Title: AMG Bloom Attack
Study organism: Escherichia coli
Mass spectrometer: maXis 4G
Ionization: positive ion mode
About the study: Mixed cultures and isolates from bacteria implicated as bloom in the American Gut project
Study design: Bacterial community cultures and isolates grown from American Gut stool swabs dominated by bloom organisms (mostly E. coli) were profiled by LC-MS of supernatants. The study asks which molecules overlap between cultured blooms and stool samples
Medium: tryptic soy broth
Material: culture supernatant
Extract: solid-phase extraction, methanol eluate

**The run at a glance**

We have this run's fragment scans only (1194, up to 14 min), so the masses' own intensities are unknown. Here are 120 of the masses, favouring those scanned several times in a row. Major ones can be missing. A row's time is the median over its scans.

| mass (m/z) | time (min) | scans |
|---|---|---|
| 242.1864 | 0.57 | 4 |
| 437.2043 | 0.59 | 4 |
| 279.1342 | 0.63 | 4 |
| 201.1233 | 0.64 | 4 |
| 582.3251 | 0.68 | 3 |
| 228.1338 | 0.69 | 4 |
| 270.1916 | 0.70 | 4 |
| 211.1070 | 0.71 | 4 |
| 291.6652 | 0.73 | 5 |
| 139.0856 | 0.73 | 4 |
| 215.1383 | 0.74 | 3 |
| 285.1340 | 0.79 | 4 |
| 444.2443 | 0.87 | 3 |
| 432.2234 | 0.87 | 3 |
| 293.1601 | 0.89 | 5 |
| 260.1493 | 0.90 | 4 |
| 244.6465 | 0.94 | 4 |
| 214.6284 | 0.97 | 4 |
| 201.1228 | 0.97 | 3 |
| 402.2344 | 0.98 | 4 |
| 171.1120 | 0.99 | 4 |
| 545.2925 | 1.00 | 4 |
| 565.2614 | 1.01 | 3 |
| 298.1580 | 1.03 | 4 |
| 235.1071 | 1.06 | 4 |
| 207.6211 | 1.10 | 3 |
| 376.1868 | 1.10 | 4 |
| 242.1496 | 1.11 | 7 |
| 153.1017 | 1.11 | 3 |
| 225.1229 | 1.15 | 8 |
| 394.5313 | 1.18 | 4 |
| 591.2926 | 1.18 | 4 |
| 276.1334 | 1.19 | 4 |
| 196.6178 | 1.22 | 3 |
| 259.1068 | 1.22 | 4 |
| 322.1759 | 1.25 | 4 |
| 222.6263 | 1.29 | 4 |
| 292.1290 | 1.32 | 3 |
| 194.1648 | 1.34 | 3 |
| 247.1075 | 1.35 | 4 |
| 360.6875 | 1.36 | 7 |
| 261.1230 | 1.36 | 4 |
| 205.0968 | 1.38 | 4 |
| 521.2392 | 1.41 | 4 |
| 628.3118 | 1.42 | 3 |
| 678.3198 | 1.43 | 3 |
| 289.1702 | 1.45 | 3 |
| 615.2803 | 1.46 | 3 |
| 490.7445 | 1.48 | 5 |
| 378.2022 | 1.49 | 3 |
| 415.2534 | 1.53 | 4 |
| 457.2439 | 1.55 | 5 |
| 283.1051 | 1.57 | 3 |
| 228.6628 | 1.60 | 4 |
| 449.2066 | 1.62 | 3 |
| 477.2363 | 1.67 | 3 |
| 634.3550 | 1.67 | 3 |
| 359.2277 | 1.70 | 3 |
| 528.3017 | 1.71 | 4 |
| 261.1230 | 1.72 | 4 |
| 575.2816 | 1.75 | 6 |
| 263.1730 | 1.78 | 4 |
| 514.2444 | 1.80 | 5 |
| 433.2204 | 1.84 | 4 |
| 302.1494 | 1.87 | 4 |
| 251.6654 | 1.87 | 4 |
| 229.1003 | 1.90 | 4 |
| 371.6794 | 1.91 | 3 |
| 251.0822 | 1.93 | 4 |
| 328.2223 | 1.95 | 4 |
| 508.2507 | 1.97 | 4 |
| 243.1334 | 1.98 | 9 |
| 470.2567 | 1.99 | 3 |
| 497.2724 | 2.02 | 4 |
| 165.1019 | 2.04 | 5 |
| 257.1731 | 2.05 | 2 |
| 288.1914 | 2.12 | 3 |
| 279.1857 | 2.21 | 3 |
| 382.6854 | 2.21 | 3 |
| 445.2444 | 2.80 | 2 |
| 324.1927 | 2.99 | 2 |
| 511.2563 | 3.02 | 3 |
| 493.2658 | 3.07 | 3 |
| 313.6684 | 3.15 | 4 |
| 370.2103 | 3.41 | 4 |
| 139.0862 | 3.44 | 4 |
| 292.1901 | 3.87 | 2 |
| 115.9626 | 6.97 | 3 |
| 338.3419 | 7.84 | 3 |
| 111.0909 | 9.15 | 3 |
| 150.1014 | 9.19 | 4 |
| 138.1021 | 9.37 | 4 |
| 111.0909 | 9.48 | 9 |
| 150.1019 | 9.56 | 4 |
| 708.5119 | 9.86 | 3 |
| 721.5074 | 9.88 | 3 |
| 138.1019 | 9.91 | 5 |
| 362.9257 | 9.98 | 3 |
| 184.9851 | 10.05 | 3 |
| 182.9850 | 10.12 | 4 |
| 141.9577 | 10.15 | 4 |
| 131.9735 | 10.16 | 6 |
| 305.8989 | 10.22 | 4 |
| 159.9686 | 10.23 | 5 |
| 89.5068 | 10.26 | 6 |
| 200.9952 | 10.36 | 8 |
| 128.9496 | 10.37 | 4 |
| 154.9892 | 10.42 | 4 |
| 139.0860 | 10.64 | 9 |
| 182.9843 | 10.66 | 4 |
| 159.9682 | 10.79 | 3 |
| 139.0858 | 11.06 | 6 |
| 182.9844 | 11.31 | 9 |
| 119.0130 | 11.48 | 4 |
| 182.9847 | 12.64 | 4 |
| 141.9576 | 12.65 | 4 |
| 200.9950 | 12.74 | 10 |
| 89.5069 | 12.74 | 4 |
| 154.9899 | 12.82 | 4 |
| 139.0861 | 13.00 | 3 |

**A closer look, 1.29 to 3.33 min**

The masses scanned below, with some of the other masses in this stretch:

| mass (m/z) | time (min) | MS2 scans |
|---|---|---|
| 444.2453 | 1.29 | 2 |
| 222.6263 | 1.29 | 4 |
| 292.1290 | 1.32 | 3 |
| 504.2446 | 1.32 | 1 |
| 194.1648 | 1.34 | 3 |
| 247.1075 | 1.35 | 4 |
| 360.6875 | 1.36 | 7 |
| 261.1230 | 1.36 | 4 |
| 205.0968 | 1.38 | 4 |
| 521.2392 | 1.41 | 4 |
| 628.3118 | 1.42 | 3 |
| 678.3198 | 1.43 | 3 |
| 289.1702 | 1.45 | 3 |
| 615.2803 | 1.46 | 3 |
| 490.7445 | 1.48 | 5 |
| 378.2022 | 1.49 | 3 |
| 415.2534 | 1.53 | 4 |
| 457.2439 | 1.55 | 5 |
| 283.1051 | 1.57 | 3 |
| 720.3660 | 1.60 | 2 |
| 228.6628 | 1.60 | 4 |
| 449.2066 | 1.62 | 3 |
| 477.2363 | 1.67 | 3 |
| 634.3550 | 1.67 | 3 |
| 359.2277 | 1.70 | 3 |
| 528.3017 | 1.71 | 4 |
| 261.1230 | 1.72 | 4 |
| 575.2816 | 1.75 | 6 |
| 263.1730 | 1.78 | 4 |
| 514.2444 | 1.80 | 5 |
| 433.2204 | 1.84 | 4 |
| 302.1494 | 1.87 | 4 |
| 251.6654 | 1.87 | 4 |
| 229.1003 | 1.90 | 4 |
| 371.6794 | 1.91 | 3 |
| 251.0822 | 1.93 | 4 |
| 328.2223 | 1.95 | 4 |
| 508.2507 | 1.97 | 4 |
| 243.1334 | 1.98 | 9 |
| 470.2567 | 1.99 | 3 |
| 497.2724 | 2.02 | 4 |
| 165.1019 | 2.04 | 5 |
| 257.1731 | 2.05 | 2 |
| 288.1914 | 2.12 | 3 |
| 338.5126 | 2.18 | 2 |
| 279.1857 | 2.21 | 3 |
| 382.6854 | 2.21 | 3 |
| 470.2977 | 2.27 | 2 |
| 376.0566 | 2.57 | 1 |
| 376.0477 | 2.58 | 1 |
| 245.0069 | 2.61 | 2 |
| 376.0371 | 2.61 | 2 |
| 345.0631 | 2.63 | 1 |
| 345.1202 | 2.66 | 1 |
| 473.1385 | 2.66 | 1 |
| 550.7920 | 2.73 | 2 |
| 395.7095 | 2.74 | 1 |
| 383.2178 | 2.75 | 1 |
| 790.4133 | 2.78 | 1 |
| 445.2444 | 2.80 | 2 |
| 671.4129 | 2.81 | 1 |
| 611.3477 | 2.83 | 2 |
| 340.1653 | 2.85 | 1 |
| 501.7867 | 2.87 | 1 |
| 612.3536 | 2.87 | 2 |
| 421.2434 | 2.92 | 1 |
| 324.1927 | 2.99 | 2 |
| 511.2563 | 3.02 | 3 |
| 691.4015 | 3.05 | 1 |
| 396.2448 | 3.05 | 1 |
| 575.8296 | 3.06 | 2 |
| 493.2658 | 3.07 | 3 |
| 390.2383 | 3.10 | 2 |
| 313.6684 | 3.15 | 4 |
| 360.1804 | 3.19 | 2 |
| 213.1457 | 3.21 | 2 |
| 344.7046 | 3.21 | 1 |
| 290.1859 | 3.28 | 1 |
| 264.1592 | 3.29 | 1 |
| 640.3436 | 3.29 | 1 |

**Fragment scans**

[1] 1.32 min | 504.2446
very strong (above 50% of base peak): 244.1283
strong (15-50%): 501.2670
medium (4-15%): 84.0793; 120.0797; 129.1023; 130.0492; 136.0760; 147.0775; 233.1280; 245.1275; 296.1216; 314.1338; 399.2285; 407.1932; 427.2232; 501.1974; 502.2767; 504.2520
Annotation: Ion C24H34N5O7+, likely [M+H]+ of C24H33N5O7; structure open. Class: Polypeptides. A better scan would help confirm this.
Fragment ions: 407.1932 C19H27N4O6+ loss of C5H7NO | 399.2285 C23H31N2O4+ | 314.1338 C13H20N3O6+ | 245.1275 C14H17N2O2+ | 244.1283 C10H18N3O4+ | 233.1280 C13H17N2O2+ | 147.0775 C5H11N2O3+ | 136.0760 C8H10NO+ | 130.0492 C5H8NO3+ | 129.1023 C6H13N2O+ | 120.0797 C8H10N+ | 84.0793 C5H10N+
Structure candidates for C24H33N5O7 [M+H]+, most likely first: NC(=O)CCC(NC(=O)C1CCCN1C(=O)C(Cc1ccc(O)cc1)NC(=O)C1CCCN1)C(=O)O (in silico), p=0.17 | not listed, p=0.83

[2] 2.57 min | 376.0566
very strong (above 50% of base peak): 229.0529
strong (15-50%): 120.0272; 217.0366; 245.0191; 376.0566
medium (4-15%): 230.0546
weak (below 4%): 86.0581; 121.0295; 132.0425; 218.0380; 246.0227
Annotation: No formula scored well. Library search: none.

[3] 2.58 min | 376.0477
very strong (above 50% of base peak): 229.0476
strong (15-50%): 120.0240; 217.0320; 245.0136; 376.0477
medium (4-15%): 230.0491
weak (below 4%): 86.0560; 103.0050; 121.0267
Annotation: Candidate ion formulas, none certain: C17H14NO7S+, score 0.28. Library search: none.

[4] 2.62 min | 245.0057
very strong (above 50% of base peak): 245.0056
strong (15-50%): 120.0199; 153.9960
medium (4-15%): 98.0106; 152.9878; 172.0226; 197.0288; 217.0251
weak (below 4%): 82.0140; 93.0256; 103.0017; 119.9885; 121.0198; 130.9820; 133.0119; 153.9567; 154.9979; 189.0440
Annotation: Candidate ion formulas, none certain: C8H9N2O3S2+, score 0.26. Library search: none.

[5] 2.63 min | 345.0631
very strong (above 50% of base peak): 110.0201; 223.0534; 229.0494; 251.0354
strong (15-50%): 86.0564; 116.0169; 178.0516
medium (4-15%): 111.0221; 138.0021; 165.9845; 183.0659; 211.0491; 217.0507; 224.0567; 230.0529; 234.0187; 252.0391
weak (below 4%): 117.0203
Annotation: Candidate ion formulas, none certain: C13H12F3N4O2S+, score 0.18. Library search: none.

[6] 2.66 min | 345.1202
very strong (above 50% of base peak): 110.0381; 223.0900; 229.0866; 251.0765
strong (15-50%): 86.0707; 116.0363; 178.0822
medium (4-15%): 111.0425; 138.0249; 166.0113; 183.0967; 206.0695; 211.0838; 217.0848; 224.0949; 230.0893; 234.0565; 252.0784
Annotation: Candidate ion formulas, none certain: C11H22N4NaO5S+, score 0.50. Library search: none.

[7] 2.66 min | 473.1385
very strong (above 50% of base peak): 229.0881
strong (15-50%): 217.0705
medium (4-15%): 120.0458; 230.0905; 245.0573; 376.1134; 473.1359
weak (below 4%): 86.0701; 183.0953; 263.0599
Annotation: Candidate ion formulas, none certain: C23H25N2O7S+, score 0.13. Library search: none.

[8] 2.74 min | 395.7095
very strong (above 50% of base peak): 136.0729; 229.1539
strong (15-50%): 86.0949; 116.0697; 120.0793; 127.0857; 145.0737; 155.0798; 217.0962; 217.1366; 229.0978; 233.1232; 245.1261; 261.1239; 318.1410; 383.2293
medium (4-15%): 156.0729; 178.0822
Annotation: By mass alone: 116.0697 C5H10NO2+, 86.0949 C5H12N+. Possible markers: 86.0949 (leucine or isoleucine immonium). No formula scored well. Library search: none.

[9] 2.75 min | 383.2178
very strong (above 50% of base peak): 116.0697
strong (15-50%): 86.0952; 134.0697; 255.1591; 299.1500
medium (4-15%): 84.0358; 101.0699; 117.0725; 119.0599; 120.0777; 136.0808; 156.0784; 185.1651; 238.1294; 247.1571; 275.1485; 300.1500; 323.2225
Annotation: By mass alone: 116.0697 C5H10NO2+, 101.0699 C4H9N2O+, 86.0952 C5H12N+. Possible markers: 86.0952 (leucine or isoleucine immonium). Candidate ion formulas, none certain: C19H31N2O6+, score 0.23. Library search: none.

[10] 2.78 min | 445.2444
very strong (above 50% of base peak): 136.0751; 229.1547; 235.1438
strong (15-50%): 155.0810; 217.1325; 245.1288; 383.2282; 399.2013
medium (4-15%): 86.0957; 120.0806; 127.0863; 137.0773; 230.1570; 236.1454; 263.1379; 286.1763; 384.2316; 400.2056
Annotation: Neutral losses: C2H6O to 399.2013. By mass alone: 86.0957 C5H12N+. No formula scored well. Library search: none.

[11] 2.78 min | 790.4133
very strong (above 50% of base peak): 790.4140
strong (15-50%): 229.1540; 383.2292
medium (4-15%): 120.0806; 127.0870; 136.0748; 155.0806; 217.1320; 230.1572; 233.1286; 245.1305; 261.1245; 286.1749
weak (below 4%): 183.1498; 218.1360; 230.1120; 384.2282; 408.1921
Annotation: [M+H]+ of C41H55N7O9; probably CCC(C)C(NC(=O)C1CCCN1C(=O)CNC(=O)C1CCCN1C(=O)C(Cc1ccccc1)NC(=O)C1CCCN1C(=O)C(N)Cc1ccc(O)cc1)C(=O)O or a near isomer.
Fragment ions: 790.4140 C41H56N7O9+ (precursor) | 245.1305 C19H17+ | 233.1286 C13H17N2O2+ | 229.1540 C11H21N2O3+ | 217.1320 C13H17N2O+ | 183.1498 C10H19N2O+ | 155.0806 C7H11N2O2+ | 136.0748 C8H10NO+ | 127.0870 C6H11N2O+ | 120.0806 C8H10N+

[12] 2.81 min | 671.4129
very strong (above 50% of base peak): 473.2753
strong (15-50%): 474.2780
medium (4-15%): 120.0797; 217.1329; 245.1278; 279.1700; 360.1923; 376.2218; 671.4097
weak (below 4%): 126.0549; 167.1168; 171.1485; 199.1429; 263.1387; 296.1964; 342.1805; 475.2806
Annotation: [M+H]+ of C35H54N6O7; a weak lead is CC(C)CC(NC(=O)C(Cc1ccccc1)NC(=O)C1CCCN1C(=O)C1CCCN1C(=O)C(NC(=O)C(N)C(C)C)C(C)C)C(=O)O or something close to it. Class: Polypeptides.
Fragment ions: 671.4097 C35H55N6O7+ (precursor) | 279.1700 C15H23N2O3+ | 245.1278 C14H17N2O2+ | 217.1329 C13H17N2O+ | 120.0797 C8H10N+

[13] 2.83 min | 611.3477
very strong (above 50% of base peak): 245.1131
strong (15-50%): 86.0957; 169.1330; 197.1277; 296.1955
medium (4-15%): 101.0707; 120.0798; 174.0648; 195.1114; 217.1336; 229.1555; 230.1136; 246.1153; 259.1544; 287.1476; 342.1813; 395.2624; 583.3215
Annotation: By mass alone: 101.0707 C4H9N2O+, 86.0957 C5H12N+. Possible markers: 86.0957 (leucine or isoleucine immonium). No formula scored well. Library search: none.

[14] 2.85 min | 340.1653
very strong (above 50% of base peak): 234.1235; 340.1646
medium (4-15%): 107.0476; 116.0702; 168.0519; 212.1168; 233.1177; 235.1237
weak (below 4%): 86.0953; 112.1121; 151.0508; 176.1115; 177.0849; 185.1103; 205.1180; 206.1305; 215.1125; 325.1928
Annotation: Best ion formula, uncertain: C19H22N3O3+.
Fragment ions: 340.1646 C19H22N3O3+ (precursor) | 235.1237 C16H15N2+ | 234.1235 C12H16N3O2+ | 233.1177 C14H17O3+ | 212.1168 C13H14N3+ | 151.0508 C7H7N2O2+ | 116.0702 C5H10NO2+ | 112.1121 C7H14N+ | 86.0953 C5H12N+

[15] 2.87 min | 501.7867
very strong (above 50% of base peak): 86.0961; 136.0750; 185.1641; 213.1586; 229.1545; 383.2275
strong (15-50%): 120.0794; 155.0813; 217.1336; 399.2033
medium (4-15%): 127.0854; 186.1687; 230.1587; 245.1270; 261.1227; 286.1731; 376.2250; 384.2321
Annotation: By mass alone: 86.0961 C5H12N+. Possible markers: 86.0961 (leucine or isoleucine immonium). No formula scored well. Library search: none.

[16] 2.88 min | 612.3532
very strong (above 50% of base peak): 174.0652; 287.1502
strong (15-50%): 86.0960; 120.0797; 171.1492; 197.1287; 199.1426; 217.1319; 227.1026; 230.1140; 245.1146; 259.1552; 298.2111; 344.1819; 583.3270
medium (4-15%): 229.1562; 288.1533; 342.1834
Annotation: By mass alone: 86.0960 C5H12N+. Possible markers: 86.0960 (leucine or isoleucine immonium). No formula scored well. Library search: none.

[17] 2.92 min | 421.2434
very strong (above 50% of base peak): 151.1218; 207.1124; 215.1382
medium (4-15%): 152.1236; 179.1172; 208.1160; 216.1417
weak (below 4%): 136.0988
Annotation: Ion C21H33N4O5+, likely [M+H]+ of C21H32N4O5; structure open.
Fragment ions: 215.1382 C10H19N2O3+ | 207.1124 C11H15N2O2+ | 179.1172 C10H15N2O+ | 151.1218 C9H15N2+

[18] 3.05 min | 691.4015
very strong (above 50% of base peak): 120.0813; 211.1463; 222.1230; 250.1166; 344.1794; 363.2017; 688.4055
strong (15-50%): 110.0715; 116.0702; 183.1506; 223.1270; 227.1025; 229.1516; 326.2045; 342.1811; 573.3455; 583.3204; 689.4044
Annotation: By mass alone: 120.0813 C8H10N+, 116.0702 C5H10NO2+. Possible markers: 120.0813 (phenylalanine immonium). No formula scored well. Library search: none.

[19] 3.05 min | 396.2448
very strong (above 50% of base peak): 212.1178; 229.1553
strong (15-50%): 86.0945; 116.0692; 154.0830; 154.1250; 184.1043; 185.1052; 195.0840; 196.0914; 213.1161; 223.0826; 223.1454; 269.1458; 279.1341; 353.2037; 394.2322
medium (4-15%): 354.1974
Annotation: Neutral losses: C3H6 to 354.1974. By mass alone: 116.0692 C5H10NO2+. No formula scored well. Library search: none.

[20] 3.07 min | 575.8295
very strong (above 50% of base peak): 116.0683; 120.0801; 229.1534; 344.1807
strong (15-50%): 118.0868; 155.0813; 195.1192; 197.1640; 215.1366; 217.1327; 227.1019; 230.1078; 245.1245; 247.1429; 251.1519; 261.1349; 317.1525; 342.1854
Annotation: By mass alone: 118.0868 C5H12NO2+. No formula scored well. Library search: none.

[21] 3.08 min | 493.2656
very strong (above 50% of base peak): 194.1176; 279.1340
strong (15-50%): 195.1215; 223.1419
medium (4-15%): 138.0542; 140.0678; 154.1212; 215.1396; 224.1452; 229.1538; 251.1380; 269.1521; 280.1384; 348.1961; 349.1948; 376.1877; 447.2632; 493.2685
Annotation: Ion C24H37N4O7+, likely [M+H]+ of C24H36N4O7; structure open.
Fragment ions: 493.2685 C24H37N4O7+ (precursor) | 447.2632 C23H35N4O5+ loss of CH2O2 | 376.1877 C19H26N3O5+ | 349.1948 C15H29N2O7+ | 348.1961 C23H26NO2+ | 279.1340 C14H19N2O4+ | 269.1521 C18H21O2+ | 251.1380 C13H19N2O3+ | 229.1538 C11H21N2O3+ | 223.1419 C12H19N2O2+ | 215.1396 C10H19N2O3+ | 194.1176 C11H16NO2+ | 138.0542 C7H8NO2+

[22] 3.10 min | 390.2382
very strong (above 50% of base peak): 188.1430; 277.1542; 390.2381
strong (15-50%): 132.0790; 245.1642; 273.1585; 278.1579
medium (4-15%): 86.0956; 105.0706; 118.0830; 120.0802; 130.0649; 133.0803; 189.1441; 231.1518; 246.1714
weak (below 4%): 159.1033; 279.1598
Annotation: Best ion formula, uncertain: C21H32N3O4+.
Fragment ions: 390.2381 C21H32N3O4+ (precursor) | 277.1542 C15H21N2O3+ | 273.1585 C16H21N2O2+ | 245.1642 C15H21N2O+ | 188.1430 C13H18N+ | 132.0790 C9H10N+ | 130.0649 C9H8N+ | 120.0802 C8H10N+ | 105.0706 C8H9+ | 86.0956 C5H12N+

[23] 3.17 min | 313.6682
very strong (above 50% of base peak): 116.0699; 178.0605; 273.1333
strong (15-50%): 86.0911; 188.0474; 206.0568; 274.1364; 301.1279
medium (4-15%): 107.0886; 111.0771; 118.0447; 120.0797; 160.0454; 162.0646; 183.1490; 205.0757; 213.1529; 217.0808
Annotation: No formula scored well. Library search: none.

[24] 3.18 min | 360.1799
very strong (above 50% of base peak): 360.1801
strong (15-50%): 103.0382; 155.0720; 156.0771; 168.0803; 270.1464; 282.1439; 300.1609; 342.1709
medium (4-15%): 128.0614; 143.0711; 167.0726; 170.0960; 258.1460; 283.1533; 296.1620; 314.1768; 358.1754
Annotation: Ion C20H26NO5+, likely [M+H]+ of C20H25NO5; structure open.
Fragment ions: 342.1709 C20H24NO4+ loss of H2O | 314.1768 C19H24NO3+ loss of CH2O2 | 300.1609 C18H22NO3+ loss of C2H4O2 | 296.1620 C19H22NO2+ loss of CH2O2 + H2O | 283.1533 C15H23O5+ loss of C5H3N | 270.1464 C17H20NO2+ loss of C3H6O3 | 170.0960 C12H12N+ | 168.0803 C12H10N+ | 143.0711 C7H11O3+ | 103.0382 C4H7O3+

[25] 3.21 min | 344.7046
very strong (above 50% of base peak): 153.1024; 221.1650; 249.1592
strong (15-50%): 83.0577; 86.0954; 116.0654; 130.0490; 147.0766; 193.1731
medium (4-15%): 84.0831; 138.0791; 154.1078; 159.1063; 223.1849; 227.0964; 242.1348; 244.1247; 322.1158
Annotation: By mass alone: 86.0954 C5H12N+. Possible markers: 86.0954 (leucine or isoleucine immonium). No formula scored well. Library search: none.

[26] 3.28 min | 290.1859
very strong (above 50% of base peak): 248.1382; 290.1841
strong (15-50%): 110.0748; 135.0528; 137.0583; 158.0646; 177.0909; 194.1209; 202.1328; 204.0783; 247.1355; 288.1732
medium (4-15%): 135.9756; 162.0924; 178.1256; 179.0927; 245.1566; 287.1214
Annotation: Best ion formula, uncertain: C16H24N3O2+. A better scan would help confirm this.

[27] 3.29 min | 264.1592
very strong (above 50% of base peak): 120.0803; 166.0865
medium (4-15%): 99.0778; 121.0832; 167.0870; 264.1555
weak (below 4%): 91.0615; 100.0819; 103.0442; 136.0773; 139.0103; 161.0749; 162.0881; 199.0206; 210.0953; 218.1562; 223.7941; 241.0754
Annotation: Ion C15H22NO3+, likely [M+H]+ of C15H21NO3; structure open. A better scan would help confirm this.
Fragment ions: 166.0865 C9H12NO2+ loss of C6H10O | 120.0803 C8H10N+
Structure candidates for C15H21NO3 [M+H]+, most likely first: 2-(4-methylpentanoylamino)-3-phenylpropanoic acid, CC(C)CCC(=O)NC(Cc1ccccc1)C(=O)O, p=0.16 | Phe-C6:0, CCCCCC(=O)NC(Cc1ccccc1)C(=O)O, p=0.05 | not listed, p=0.79

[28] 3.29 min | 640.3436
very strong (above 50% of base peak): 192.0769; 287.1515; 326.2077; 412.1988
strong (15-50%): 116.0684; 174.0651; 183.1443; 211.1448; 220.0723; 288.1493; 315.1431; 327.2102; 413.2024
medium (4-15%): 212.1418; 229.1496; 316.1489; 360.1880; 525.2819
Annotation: Ion C32H46N7O7+, likely [M+H]+ of C32H45N7O7; structure open. Class: Carboxylic acids and derivatives.
Fragment ions: 412.1988 C21H26N5O4+ | 220.0723 C10H10N3O3+ | 212.1418 C15H18N+ | 211.1448 C11H19N2O2+ | 192.0769 C9H10N3O2+ | 174.0651 C9H8N3O+

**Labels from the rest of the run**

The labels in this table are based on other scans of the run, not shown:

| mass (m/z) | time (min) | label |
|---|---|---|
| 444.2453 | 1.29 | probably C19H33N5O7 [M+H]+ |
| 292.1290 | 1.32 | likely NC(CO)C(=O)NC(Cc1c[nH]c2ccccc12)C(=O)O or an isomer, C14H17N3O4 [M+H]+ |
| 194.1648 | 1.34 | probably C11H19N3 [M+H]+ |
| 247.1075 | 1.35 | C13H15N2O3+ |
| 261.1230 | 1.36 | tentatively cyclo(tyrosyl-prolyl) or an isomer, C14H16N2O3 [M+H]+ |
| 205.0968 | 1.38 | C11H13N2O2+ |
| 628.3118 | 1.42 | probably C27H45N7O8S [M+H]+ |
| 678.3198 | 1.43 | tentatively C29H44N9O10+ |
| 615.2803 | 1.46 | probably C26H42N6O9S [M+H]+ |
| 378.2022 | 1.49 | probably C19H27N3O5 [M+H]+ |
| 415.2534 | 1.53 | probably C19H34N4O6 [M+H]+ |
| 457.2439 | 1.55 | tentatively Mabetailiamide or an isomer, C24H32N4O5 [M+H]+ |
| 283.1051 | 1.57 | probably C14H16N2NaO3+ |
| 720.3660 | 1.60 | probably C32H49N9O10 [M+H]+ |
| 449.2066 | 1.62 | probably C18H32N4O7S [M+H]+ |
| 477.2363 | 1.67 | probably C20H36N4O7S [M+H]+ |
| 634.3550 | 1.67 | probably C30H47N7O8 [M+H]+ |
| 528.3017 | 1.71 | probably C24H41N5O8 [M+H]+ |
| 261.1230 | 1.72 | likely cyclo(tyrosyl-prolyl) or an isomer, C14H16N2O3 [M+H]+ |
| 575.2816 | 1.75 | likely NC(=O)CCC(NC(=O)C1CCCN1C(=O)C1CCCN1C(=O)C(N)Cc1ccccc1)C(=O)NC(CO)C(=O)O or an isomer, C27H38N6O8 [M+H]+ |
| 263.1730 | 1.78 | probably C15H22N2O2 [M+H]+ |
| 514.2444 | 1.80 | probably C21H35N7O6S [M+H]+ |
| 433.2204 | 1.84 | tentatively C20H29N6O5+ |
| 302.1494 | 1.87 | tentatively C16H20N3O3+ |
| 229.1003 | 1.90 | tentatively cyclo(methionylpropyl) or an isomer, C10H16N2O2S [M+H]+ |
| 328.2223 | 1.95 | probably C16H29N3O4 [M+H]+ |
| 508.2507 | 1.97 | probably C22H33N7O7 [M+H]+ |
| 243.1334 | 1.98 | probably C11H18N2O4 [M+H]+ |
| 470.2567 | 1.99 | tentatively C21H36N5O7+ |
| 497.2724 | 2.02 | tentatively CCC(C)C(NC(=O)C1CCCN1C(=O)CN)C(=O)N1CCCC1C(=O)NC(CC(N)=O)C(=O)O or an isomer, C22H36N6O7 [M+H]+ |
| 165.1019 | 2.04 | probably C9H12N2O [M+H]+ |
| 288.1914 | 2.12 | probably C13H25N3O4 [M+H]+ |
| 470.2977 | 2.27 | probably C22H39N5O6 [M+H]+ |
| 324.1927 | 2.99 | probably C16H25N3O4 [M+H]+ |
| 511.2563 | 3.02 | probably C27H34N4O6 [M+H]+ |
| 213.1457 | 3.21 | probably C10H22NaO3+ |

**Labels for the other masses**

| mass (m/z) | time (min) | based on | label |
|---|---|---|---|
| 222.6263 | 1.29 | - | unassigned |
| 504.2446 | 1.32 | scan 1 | probably C24H33N5O7 [M+H]+ |
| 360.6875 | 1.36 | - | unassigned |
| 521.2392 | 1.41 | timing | probably [2M+H]+ of the molecule that gives 261.1230 (tentatively cyclo(tyrosyl-prolyl) or an isomer) |
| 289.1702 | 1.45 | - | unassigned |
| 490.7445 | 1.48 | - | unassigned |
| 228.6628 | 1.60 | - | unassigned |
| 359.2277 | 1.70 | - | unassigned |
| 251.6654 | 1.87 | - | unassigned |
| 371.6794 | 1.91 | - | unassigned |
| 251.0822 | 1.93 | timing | probably [M+Na]+ of the molecule that gives 229.1003 (tentatively cyclo(methionylpropyl) or an isomer) |
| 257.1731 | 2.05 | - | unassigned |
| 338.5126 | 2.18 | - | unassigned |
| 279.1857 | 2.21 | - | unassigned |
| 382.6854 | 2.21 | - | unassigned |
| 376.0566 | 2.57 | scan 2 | unassigned |
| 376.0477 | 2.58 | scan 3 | unassigned |
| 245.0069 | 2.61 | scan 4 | unassigned |
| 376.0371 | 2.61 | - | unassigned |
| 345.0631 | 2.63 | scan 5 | unassigned |
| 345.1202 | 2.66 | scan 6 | unassigned |
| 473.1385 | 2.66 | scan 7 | unassigned |
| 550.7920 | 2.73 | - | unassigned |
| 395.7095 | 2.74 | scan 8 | unassigned |
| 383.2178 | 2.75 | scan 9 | unassigned |
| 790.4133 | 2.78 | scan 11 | likely CCC(C)C(NC(=O)C1CCCN1C(=O)CNC(=O)C1CCCN1C(=O)C(Cc1ccccc1)NC(=O)C1CCCN1C(=O)C(N)Cc1ccc(O)cc1)C(=O)O or an isomer, C41H55N7O9 [M+H]+ |
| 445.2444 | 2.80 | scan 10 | unassigned |
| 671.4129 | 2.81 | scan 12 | tentatively CC(C)CC(NC(=O)C(Cc1ccccc1)NC(=O)C1CCCN1C(=O)C1CCCN1C(=O)C(NC(=O)C(N)C(C)C)C(C)C)C(=O)O or an isomer, C35H54N6O7 [M+H]+ |
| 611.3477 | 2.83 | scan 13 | unassigned |
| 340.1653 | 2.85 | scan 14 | tentatively C19H22N3O3+ |
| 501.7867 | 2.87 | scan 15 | unassigned |
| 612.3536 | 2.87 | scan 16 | unassigned |
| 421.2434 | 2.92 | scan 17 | probably C21H32N4O5 [M+H]+ |
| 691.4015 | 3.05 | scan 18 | unassigned |
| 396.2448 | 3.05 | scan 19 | unassigned |
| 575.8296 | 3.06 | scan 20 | unassigned |
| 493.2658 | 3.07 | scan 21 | probably C24H36N4O7 [M+H]+ |
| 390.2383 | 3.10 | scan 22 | tentatively C21H32N3O4+ |
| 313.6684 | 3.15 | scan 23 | unassigned |
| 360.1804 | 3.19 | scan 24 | probably C20H25NO5 [M+H]+ |
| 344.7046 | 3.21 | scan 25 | unassigned |
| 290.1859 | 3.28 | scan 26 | tentatively C16H24N3O2+ |
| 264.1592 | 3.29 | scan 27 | probably C15H21NO3 [M+H]+ |
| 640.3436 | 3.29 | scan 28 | probably C32H45N7O7 [M+H]+ |

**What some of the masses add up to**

- At 1.36 min, 2 masses probably come from one molecule, tentatively cyclo(tyrosyl-prolyl) or an isomer (C14H16N2O3): 261.1230 [M+H]+ and 521.2392 [2M+H]+.
- At 1.90 min, 2 masses probably come from one molecule, tentatively cyclo(methionylpropyl) or an isomer (C10H16N2O2S): 229.1003 [M+H]+ and 251.0822 [M+Na]+.